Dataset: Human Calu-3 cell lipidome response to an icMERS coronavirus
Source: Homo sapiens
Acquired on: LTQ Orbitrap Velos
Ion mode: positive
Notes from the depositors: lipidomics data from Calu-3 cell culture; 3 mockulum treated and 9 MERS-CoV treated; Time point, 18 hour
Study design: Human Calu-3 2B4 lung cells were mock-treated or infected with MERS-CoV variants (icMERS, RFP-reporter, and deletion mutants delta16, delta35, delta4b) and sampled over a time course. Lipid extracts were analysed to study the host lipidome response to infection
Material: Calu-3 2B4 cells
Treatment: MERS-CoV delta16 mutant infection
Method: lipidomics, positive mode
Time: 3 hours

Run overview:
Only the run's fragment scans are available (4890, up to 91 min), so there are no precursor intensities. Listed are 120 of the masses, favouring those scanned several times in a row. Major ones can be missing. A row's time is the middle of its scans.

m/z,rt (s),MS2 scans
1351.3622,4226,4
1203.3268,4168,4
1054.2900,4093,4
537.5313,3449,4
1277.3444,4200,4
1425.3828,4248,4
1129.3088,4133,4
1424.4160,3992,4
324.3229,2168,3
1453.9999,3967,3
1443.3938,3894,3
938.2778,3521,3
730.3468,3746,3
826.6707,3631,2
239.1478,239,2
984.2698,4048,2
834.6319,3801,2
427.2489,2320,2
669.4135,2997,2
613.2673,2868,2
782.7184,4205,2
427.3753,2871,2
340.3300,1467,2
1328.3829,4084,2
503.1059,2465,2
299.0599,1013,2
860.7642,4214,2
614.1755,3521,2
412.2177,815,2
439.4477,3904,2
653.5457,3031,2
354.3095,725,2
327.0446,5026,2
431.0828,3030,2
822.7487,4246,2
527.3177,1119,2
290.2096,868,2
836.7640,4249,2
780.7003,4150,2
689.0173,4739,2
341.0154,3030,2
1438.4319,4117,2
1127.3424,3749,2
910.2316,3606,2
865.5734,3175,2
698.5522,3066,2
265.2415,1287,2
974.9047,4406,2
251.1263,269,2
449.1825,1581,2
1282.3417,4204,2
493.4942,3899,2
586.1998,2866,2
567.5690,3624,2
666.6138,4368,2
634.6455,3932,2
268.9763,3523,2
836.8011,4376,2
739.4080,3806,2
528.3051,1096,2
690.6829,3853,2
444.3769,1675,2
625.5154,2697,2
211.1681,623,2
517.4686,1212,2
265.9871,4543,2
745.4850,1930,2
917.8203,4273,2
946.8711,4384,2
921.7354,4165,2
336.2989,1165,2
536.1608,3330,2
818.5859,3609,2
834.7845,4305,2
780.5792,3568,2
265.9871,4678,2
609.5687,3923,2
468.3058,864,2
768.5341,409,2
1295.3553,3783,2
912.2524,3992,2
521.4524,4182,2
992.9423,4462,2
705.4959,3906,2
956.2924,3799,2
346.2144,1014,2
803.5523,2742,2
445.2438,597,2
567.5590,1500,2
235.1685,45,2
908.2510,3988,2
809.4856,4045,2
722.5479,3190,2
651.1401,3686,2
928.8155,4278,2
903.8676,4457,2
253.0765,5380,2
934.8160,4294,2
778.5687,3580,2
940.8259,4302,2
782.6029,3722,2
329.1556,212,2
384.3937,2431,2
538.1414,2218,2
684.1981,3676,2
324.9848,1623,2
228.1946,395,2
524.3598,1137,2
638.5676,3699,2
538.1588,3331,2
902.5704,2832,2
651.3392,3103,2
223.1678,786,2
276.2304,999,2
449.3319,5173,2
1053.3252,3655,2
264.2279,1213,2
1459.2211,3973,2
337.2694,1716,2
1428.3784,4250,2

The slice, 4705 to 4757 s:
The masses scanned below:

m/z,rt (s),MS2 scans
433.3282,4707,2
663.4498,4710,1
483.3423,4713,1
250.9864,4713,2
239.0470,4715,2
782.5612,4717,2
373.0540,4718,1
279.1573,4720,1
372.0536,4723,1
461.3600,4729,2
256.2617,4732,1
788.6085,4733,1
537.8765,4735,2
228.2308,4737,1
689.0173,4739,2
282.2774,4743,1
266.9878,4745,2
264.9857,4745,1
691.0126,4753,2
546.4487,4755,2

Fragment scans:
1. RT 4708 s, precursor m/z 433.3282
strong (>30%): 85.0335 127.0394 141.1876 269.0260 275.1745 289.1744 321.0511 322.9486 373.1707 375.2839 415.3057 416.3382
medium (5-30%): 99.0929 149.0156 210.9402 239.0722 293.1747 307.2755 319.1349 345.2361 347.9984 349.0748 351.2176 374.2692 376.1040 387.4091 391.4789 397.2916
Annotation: Ion formula probably C27H45O4+. Much of the strong signal is not assigned to this ion.

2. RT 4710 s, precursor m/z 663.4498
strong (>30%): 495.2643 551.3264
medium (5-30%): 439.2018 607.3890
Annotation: [M+H]+ of C42H63O4P; best candidate, uncertain: Tris(2,4-di-tert-butylphenyl)phosphate, CC(C)(C)c1ccc(OP(=O)(Oc2ccc(C(C)(C)C)cc2C(C)(C)C)Oc2ccc(C(C)(C)C)cc2C(C)(C)C)c(C(C)(C)C)c1. Estimated probability 0.54. Class: Organic phosphoric acids and derivatives.
Possible structures for C42H63O4P [M+H]+ (probability):
- 0.54 Tris(2,4-di-tert-butylphenyl)phosphate, CC(C)(C)c1ccc(OP(=O)(Oc2ccc(C(C)(C)C)cc2C(C)(C)C)Oc2ccc(C(C)(C)C)cc2C(C)(C)C)c(C(C)(C)C)c1
- 0.04 tris(3,5-ditert-butylphenyl) phosphate, CC(C)(C)c1cc(OP(=O)(Oc2cc(C(C)(C)C)cc(C(C)(C)C)c2)Oc2cc(C(C)(C)C)cc(C(C)(C)C)c2)cc(C(C)(C)C)c1
- 0.42 other
Fragment ions:
- 439.2018 = C26H32O4P+
- 495.2643 = C30H40O4P+
- 551.3264 = C34H48O4P+
- 607.3890 = C38H56O4P+ (C4H8 lost)

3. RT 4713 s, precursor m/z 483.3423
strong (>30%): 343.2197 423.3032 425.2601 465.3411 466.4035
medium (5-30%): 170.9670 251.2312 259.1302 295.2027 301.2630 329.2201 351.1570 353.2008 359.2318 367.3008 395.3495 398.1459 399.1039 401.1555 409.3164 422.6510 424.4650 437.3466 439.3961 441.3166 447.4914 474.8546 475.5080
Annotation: Ion formula probably C29H48NaO4+. This ion alone may not settle the call.

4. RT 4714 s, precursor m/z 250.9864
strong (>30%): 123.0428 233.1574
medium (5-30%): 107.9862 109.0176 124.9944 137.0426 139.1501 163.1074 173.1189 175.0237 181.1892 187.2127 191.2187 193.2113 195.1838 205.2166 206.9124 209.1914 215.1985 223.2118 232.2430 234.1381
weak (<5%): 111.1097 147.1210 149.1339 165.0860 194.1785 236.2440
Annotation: Likely inorganic or metal-containing ion. This scan alone may not settle the call. Estimated probability 0.78.

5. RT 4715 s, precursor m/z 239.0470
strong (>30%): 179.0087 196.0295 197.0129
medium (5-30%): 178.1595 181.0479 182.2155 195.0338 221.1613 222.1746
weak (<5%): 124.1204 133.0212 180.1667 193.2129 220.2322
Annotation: Likely inorganic or metal-containing ion. This scan alone may not settle the call. Estimated probability 0.78.

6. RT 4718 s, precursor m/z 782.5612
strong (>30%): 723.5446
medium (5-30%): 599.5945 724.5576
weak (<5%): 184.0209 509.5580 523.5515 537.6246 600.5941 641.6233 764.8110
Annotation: Ion formula C42H82NNaO8P+; adduct and structure open. This scan alone may not settle the call. Much of the strong signal is not assigned to this ion.

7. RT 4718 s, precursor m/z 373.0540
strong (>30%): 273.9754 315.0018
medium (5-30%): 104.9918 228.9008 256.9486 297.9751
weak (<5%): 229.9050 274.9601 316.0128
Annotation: Likely inorganic or metal-containing ion. Estimated probability 0.80.

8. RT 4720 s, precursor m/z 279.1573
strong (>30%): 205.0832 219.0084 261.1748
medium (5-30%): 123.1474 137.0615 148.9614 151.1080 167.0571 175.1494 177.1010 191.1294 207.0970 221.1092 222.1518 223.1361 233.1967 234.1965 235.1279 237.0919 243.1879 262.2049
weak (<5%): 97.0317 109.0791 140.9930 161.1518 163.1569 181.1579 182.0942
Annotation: Ion formula probably C16H23O4+. Much of the strong signal is not assigned to this ion.

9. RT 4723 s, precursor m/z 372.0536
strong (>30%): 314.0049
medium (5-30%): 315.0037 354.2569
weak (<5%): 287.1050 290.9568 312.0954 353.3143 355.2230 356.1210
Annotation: Likely inorganic or metal-containing ion. This scan alone may not settle the call. Estimated probability 0.78.

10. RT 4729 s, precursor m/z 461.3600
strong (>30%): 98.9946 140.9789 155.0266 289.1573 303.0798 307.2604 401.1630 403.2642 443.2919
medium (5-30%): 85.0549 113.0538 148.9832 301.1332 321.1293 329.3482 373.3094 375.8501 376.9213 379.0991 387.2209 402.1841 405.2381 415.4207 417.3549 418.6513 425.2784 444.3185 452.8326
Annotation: Ion formula probably C29H49O4+. This scan alone may not settle the call. Much of the strong signal is not assigned to this ion.

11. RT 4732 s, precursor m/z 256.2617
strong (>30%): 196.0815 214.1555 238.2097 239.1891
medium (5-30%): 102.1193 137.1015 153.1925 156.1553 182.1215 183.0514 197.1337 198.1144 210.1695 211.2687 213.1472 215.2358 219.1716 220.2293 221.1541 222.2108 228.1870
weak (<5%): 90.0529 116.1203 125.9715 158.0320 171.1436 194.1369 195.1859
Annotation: Ion formula probably C16H34NO+. Much of the strong signal is not assigned to this ion.

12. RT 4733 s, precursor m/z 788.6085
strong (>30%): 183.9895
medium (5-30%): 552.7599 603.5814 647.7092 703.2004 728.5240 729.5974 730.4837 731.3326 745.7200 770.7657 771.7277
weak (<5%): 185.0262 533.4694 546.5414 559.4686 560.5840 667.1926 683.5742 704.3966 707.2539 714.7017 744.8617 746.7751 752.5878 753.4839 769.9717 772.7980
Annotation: Ion formula probably C44H87NO8P+. This scan alone may not settle the call. Much of the strong signal is not assigned to this ion.

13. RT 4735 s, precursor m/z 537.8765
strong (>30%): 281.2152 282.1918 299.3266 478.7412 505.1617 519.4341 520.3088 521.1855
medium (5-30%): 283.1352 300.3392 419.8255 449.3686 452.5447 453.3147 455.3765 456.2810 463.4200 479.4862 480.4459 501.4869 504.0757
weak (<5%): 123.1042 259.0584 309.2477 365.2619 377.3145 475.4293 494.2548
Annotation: Likely inorganic or metal-containing ion. This scan alone may not settle the call. Estimated probability 0.78.

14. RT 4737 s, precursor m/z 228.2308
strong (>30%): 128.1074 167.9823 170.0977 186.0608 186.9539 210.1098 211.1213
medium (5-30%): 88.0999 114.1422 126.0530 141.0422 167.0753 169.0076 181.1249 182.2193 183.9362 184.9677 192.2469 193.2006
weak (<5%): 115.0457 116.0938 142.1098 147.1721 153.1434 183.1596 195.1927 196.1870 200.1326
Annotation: Ion formula probably C14H30NO+. Much of the strong signal is not assigned to this ion.

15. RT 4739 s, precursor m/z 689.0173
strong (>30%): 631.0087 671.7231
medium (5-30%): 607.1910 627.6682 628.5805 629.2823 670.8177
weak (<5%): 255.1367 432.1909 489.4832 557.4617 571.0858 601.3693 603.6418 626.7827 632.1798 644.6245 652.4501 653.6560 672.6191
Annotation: Likely inorganic or metal-containing ion. This scan alone may not settle the call. Estimated probability 0.78.

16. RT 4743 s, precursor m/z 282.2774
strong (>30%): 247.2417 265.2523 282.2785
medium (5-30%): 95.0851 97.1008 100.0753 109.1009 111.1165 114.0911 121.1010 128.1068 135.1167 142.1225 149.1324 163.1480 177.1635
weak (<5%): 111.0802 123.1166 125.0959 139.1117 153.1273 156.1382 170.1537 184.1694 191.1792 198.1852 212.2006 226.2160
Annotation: A weak lead: FA 18:1 amide, C18H35NO, [M+H]+. Estimated probability 0.61.
Fragment ions:
- 95.0851 = C7H11+
- 97.1008 = C7H13+
- 100.0753 = C5H10NO+
- 109.1009 = C8H13+
- 111.0802 = C7H11O+
- 111.1165 = C8H15+
- 114.0911 = C6H12NO+
- 121.1010 = C9H13+
- 123.1166 = C9H15+
- 125.0959 = C8H13O+
- 128.1068 = C7H14NO+
- 135.1167 = C10H15+
- 139.1117 = C9H15O+
- 142.1225 = C8H16NO+
- 149.1324 = C11H17+
- 153.1273 = C10H17O+
- 156.1382 = C9H18NO+
- 170.1537 = C10H20NO+
- 184.1694 = C11H22NO+ (C7H14 lost)
- 198.1852 = C12H24NO+ (C6H12 lost)
- 212.2006 = C13H26NO+ (C5H10 lost)
- 226.2160 = C14H28NO+ (C4H8 lost)
- 247.2417 = C18H31+ (H2O + NH3 lost)
- 265.2523 = C18H33O+ (NH3 lost)
- 282.2785 = C18H36NO+ (precursor)

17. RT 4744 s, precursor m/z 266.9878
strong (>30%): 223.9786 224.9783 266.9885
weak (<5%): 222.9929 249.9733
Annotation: Likely inorganic or metal-containing ion. Estimated probability 0.80.

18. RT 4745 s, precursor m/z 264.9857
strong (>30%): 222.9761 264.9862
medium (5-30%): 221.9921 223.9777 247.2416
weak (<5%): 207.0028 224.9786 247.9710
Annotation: Neutral losses: C2H2O to 222.9761. Candidate ion formulas, none certain: C4H11O9P2+ 0.09.

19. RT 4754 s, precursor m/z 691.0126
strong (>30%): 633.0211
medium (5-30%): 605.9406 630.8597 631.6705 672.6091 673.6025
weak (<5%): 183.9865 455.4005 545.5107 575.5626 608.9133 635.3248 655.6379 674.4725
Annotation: Likely inorganic or metal-containing ion. This scan alone may not settle the call. Estimated probability 0.78.

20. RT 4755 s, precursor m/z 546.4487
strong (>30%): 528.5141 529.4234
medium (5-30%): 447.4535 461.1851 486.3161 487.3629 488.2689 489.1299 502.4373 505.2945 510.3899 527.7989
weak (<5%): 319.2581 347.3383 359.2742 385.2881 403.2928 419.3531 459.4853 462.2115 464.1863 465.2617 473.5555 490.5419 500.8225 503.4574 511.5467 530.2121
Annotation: Ion formula probably C34H60NO4+. Estimated probability 0.82.
Fragment ions:
- 447.4535 = C31H59O+ (C3HNO3 lost)
- 529.4234 = C34H57O4+ (NH3 lost)

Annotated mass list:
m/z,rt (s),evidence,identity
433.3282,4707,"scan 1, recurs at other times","tentatively C27H45O4+ (the spectrum may be mixed) (perhaps background, or a peak's tail)"
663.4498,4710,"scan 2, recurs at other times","tentatively Tris(2,4-di-tert-butylphenyl)phosphate, C42H63O4P [M+H]+, usually a lab contaminant (perhaps background, or a peak's tail)"
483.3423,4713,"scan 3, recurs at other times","tentatively C29H48NaO4+ (perhaps background, or a peak's tail)"
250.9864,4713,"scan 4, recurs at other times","probably an inorganic or metal-containing ion (perhaps background, or a peak's tail)"
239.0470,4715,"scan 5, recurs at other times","probably an inorganic or metal-containing ion (perhaps background, or a peak's tail)"
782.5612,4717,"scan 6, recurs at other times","probably C42H82NNaO8P+ (the spectrum may be mixed) (perhaps background, or a peak's tail)"
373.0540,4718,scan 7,probably an inorganic or metal-containing ion
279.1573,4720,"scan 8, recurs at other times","tentatively C16H23O4+ (the spectrum may be mixed) (perhaps background, or a peak's tail)"
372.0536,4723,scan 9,probably an inorganic or metal-containing ion
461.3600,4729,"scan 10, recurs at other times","tentatively C29H49O4+ (the spectrum may be mixed) (perhaps background, or a peak's tail)"
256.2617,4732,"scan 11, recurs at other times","tentatively C16H34NO+ (the spectrum may be mixed) (perhaps background, or a peak's tail)"
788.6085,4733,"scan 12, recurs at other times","tentatively C44H87NO8P+ (the spectrum may be mixed) (perhaps background, or a peak's tail)"
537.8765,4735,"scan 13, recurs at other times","probably an inorganic or metal-containing ion (perhaps background, or a peak's tail)"
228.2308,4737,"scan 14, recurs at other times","tentatively C14H30NO+ (the spectrum may be mixed) (perhaps background, or a peak's tail)"
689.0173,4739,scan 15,probably an inorganic or metal-containing ion
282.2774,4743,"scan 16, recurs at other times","tentatively FA 18:1 amide, C18H35NO [M+H]+, usually a lab contaminant (perhaps background, or a peak's tail)"
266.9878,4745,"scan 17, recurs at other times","probably an inorganic or metal-containing ion (perhaps background, or a peak's tail)"
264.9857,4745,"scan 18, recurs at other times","no label (perhaps background, or a peak's tail)"
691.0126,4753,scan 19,probably an inorganic or metal-containing ion
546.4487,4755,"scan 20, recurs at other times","tentatively C34H60NO4+ (perhaps background, or a peak's tail)"